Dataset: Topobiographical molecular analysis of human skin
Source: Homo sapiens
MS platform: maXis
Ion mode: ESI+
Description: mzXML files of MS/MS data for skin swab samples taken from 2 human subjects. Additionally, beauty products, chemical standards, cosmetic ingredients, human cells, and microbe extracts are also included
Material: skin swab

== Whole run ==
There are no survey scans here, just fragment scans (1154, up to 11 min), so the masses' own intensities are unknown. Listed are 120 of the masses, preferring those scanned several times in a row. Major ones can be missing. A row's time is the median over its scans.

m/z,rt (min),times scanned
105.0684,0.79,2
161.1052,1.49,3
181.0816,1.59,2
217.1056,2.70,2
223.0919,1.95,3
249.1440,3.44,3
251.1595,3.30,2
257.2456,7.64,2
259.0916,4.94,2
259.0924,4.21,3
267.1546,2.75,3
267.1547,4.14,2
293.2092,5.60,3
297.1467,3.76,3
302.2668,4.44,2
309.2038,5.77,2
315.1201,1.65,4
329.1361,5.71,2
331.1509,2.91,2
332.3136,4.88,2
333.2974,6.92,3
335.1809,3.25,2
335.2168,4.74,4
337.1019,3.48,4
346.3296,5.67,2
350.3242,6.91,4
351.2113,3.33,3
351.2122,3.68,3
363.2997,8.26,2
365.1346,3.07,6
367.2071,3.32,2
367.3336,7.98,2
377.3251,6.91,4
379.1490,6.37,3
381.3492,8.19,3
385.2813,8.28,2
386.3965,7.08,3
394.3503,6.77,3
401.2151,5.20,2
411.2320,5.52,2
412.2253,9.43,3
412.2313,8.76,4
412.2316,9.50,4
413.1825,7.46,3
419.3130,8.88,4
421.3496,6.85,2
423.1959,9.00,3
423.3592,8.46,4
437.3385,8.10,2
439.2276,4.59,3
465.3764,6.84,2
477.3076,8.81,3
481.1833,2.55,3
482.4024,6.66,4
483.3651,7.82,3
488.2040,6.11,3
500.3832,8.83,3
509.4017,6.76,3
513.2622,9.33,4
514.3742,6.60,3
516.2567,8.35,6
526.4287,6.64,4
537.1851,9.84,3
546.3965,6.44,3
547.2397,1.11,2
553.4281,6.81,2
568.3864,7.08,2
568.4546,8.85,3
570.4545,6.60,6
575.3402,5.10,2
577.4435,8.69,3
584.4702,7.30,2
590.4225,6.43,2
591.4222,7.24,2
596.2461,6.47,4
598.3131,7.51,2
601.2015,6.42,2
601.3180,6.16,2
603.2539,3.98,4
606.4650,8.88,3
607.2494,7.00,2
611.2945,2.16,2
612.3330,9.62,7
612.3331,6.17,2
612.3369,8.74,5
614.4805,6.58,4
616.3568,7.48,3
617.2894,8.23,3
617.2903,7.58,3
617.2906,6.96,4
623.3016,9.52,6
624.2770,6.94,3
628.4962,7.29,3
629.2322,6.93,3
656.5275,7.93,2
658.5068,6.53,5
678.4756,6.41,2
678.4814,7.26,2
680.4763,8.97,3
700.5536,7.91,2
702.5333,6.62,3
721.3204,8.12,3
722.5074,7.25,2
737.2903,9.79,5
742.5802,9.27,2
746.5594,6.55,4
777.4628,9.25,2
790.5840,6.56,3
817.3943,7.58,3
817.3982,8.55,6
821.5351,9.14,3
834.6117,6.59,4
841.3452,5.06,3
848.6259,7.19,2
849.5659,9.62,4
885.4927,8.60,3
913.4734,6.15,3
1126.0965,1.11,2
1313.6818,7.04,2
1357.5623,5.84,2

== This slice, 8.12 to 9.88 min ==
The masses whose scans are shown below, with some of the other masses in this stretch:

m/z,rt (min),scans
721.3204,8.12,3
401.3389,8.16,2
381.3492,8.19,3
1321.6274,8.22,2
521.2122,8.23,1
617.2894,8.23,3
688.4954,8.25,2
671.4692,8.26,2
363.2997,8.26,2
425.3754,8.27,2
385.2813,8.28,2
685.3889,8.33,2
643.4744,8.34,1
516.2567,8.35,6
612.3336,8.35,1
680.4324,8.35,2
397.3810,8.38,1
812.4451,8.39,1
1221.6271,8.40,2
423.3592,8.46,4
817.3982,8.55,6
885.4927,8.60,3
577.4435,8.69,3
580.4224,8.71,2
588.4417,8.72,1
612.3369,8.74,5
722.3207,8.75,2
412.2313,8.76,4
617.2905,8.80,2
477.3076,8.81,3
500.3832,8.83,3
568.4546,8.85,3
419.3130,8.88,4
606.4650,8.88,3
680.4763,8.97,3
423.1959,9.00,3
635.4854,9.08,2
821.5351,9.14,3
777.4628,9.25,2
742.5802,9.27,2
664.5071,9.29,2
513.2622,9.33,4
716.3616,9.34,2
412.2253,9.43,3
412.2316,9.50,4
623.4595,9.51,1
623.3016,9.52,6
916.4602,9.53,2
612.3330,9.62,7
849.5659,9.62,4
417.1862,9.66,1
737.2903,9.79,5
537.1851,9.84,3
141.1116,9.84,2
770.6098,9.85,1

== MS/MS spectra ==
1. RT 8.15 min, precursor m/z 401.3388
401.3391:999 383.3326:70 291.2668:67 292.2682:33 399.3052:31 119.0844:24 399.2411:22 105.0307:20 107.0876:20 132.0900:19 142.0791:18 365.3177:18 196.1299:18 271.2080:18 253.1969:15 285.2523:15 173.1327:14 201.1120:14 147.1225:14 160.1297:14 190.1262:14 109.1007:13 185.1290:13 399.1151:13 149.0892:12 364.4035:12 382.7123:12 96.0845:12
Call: Losses from the precursor: 2 H2O to 365.3177. Ion formula probably C27H45O2+.

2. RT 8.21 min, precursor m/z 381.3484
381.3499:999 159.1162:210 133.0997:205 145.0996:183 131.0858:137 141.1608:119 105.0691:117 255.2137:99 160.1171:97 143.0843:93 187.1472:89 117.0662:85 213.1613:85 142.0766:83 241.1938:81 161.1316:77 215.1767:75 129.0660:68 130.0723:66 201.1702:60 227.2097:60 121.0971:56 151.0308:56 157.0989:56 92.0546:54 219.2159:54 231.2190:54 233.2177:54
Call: Ion formula probably C28H45+. This scan alone may not settle the call.

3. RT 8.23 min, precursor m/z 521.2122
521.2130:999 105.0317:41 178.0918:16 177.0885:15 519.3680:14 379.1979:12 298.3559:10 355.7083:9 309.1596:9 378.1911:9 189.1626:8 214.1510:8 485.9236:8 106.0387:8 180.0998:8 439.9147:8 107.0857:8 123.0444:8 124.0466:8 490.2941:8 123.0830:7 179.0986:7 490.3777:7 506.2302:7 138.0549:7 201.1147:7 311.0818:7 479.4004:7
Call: The ion is C28H34NaO8+. This ion alone may not settle the call.

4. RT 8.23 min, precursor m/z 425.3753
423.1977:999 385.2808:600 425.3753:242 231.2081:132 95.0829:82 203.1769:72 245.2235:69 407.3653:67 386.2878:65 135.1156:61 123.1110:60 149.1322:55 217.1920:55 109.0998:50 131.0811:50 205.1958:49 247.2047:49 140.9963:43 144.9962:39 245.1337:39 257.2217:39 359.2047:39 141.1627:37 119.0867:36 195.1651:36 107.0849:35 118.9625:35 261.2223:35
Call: Ion formula probably C30H49O+. This scan alone may not settle the call. Some main peaks are unassigned, so the spectrum may be mixed.

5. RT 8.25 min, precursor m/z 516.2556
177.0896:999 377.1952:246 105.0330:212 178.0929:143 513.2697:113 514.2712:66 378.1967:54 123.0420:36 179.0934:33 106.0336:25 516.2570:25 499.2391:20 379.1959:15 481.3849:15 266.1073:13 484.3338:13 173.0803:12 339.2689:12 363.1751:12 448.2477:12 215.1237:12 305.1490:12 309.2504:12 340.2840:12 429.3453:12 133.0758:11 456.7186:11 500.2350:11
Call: C28H38NO8+; most likely C28H34O8 as [M+NH4]+. No structure assigned.

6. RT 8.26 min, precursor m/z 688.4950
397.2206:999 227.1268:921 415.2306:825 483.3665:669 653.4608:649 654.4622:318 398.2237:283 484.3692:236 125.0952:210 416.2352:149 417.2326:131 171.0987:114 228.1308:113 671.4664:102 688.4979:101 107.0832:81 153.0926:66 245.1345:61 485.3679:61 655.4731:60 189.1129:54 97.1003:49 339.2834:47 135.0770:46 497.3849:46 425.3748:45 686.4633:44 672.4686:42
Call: Losses from the precursor: NH3 to 671.4664, H2O + NH3 to 653.4608. Fragments: 415.2306 C21H35O8+, 227.1268 C12H19O4+. The ion is C37H70NO10+.

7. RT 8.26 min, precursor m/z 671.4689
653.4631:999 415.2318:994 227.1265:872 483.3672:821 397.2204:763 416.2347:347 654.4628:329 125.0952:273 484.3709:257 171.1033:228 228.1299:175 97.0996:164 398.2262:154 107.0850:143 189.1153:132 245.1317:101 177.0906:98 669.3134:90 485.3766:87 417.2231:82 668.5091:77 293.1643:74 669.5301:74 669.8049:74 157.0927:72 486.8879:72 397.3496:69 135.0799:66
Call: Ion formula probably C37H67O10+.

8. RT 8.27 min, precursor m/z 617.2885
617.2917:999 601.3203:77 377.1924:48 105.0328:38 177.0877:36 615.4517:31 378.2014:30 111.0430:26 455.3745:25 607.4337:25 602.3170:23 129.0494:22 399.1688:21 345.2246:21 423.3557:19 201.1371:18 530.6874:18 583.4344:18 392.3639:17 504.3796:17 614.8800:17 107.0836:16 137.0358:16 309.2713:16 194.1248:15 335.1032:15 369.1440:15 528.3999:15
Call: Ion formula probably C31H46NaO11+. This ion alone may not settle the call.

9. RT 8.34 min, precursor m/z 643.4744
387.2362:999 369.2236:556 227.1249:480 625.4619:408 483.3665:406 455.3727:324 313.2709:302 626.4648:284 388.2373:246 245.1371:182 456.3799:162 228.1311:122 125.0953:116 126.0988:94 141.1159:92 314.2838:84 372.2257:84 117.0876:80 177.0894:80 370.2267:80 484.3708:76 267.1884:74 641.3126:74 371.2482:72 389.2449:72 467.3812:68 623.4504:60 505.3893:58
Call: Losses from the precursor: H2O to 625.4619. Ion formula probably C36H67O9+.

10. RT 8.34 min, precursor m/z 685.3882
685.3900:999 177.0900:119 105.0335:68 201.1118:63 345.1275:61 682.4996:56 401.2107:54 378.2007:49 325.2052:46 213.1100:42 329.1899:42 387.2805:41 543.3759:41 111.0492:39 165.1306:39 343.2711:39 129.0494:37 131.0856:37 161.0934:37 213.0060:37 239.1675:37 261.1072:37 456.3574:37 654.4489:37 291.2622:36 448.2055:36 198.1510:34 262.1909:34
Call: C37H58NaO10+; most likely C37H58O10 as [M+Na]+. No structure assigned. This ion alone may not settle the call.

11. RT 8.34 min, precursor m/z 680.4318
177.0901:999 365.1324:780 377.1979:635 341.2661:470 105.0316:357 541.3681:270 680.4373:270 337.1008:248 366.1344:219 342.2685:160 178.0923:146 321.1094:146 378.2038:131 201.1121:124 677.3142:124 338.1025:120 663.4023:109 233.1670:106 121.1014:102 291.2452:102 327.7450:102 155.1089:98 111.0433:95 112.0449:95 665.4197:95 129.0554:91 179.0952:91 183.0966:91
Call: Comes out with scan 10, and together they fit one molecule, C37H58O10, as [M+Na]+ there and [M+NH4]+ here. So this ion is probably C37H62NO10+.

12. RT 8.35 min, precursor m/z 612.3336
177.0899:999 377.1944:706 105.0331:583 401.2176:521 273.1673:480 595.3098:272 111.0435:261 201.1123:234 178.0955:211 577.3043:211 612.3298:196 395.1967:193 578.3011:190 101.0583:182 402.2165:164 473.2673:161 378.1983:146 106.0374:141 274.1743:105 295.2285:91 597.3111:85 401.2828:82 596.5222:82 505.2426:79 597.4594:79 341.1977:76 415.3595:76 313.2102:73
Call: Losses from the precursor: NH3 to 595.3098. Ion formula probably C31H50NO11+.

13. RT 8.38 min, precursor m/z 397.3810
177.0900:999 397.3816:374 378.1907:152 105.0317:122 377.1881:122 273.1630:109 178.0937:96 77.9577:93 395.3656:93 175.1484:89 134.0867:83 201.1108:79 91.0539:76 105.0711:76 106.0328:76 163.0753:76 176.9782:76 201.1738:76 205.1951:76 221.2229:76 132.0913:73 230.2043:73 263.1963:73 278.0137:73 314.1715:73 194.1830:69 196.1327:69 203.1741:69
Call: Ion formula probably C29H49+. This scan alone may not settle the call. Some main peaks are unassigned, so the spectrum may be mixed.

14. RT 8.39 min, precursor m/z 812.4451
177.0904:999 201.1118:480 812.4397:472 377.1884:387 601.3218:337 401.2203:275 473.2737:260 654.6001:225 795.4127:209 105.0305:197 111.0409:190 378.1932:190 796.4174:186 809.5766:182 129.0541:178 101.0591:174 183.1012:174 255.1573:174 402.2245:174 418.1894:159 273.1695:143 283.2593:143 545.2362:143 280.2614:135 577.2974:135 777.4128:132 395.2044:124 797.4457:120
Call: Losses from the precursor: NH3 to 795.4127. C41H66NO15+; most likely C41H62O15 as [M+NH4]+. No structure assigned.

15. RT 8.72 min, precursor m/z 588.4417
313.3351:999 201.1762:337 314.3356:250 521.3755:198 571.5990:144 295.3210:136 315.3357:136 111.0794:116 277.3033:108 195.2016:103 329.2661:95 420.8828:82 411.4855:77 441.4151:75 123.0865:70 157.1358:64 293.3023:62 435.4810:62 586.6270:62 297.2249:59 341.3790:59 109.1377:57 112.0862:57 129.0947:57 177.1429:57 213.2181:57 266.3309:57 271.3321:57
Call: The ion is C32H62NO8+. This scan alone may not settle the call.

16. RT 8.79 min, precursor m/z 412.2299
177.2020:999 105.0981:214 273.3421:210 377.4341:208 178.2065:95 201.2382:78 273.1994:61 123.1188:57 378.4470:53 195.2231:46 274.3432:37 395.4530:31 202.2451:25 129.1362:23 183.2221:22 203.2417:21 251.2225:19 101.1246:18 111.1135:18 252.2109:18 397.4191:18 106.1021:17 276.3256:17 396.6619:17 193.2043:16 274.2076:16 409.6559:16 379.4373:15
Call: Ion formula probably C21H34NO7+. This scan alone may not settle the call. Some main peaks are unassigned, so the spectrum may be mixed.

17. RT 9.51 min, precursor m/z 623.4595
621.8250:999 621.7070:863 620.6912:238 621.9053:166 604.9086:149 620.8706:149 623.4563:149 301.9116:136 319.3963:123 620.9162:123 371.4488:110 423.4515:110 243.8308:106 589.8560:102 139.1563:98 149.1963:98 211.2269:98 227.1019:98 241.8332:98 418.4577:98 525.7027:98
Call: Ion formula probably C38H64NaO5+. This ion alone may not settle the call.

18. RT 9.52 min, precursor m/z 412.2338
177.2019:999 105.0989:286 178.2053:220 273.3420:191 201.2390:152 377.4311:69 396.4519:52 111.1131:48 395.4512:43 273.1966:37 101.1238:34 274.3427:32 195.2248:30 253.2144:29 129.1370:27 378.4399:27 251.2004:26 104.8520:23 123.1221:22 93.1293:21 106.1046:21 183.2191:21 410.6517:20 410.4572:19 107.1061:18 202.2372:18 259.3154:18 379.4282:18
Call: Ion formula probably C21H34NO7+. This scan alone may not settle the call. Some main peaks are unassigned, so the spectrum may be mixed.

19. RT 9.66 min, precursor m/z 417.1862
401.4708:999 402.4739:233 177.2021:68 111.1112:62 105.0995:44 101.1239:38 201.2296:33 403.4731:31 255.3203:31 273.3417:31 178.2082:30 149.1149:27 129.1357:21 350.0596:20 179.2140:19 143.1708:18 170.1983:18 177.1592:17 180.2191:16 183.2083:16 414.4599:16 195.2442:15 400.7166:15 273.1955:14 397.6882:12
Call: Ion formula probably C21H30NaO7+. This ion alone may not settle the call.

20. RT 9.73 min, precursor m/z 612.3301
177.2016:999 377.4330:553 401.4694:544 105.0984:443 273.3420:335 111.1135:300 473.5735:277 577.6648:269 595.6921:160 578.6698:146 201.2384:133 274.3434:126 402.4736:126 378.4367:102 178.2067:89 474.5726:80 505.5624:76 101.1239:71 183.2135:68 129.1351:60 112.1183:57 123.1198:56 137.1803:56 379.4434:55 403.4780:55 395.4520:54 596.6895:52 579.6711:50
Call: Ion formula probably C31H50NO11+. This scan alone may not settle the call. Some main peaks are unassigned, so the spectrum may be mixed.

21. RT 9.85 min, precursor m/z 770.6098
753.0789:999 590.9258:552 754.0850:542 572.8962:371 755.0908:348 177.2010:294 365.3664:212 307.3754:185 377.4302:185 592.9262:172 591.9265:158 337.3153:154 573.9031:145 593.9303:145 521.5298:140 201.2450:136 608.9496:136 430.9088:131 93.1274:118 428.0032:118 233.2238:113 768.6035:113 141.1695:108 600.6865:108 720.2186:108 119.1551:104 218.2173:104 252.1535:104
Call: The ion is C44H84NO9+. This scan alone may not settle the call. Some main peaks are unassigned, so the spectrum may be mixed.

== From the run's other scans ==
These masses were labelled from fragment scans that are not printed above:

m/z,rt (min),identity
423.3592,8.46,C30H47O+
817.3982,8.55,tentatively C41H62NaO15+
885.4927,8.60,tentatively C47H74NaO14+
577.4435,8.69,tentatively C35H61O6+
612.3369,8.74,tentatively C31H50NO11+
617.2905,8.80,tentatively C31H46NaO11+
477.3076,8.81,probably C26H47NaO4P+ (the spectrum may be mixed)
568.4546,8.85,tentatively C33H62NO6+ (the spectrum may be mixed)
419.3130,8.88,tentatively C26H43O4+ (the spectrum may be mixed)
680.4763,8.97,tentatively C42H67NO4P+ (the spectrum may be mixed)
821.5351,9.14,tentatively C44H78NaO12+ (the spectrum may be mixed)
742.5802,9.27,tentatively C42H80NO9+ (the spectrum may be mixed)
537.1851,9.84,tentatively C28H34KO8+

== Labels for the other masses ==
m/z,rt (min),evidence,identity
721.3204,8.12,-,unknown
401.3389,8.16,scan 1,tentatively C27H45O2+
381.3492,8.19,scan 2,tentatively C28H45+
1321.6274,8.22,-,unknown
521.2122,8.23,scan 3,probably C28H34NaO8+
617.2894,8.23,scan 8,tentatively C31H46NaO11+
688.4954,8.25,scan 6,C37H70NO10+
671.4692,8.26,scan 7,tentatively C37H67O10+
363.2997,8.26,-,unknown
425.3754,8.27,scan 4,tentatively C30H49O+ (the spectrum may be mixed)
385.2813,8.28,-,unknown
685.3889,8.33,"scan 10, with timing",probably [M+Na]+ of the molecule that gives 680.4324 (C37H58O10)
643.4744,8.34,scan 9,tentatively C36H67O9+
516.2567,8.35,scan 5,probably C28H34O8 [M+NH4]+
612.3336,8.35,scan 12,tentatively C31H50NO11+
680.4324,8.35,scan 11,probably C37H58O10 [M+NH4]+
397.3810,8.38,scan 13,tentatively C29H49+ (the spectrum may be mixed)
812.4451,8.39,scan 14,probably C41H62O15 [M+NH4]+
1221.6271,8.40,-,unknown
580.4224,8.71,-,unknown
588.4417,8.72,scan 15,probably C32H62NO8+
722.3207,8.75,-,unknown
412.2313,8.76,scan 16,tentatively C21H34NO7+ (the spectrum may be mixed)
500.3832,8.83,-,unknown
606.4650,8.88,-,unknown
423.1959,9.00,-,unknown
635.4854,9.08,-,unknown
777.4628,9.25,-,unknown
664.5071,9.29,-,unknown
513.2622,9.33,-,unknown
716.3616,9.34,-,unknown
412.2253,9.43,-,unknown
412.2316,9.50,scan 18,tentatively C21H34NO7+ (the spectrum may be mixed)
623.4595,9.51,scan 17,tentatively C38H64NaO5+
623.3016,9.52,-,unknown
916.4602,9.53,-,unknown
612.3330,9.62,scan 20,tentatively C31H50NO11+ (the spectrum may be mixed)
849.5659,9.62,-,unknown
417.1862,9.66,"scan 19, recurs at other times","tentatively C21H30NaO7+ (perhaps background, or a peak's tail)"
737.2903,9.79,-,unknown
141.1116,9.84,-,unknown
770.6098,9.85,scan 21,probably C44H84NO9+ (the spectrum may be mixed)

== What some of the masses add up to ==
- At 8.35 min, 2 masses probably come from one molecule, C37H58O10: 680.4324 [M+NH4]+ and 685.3889 [M+Na]+.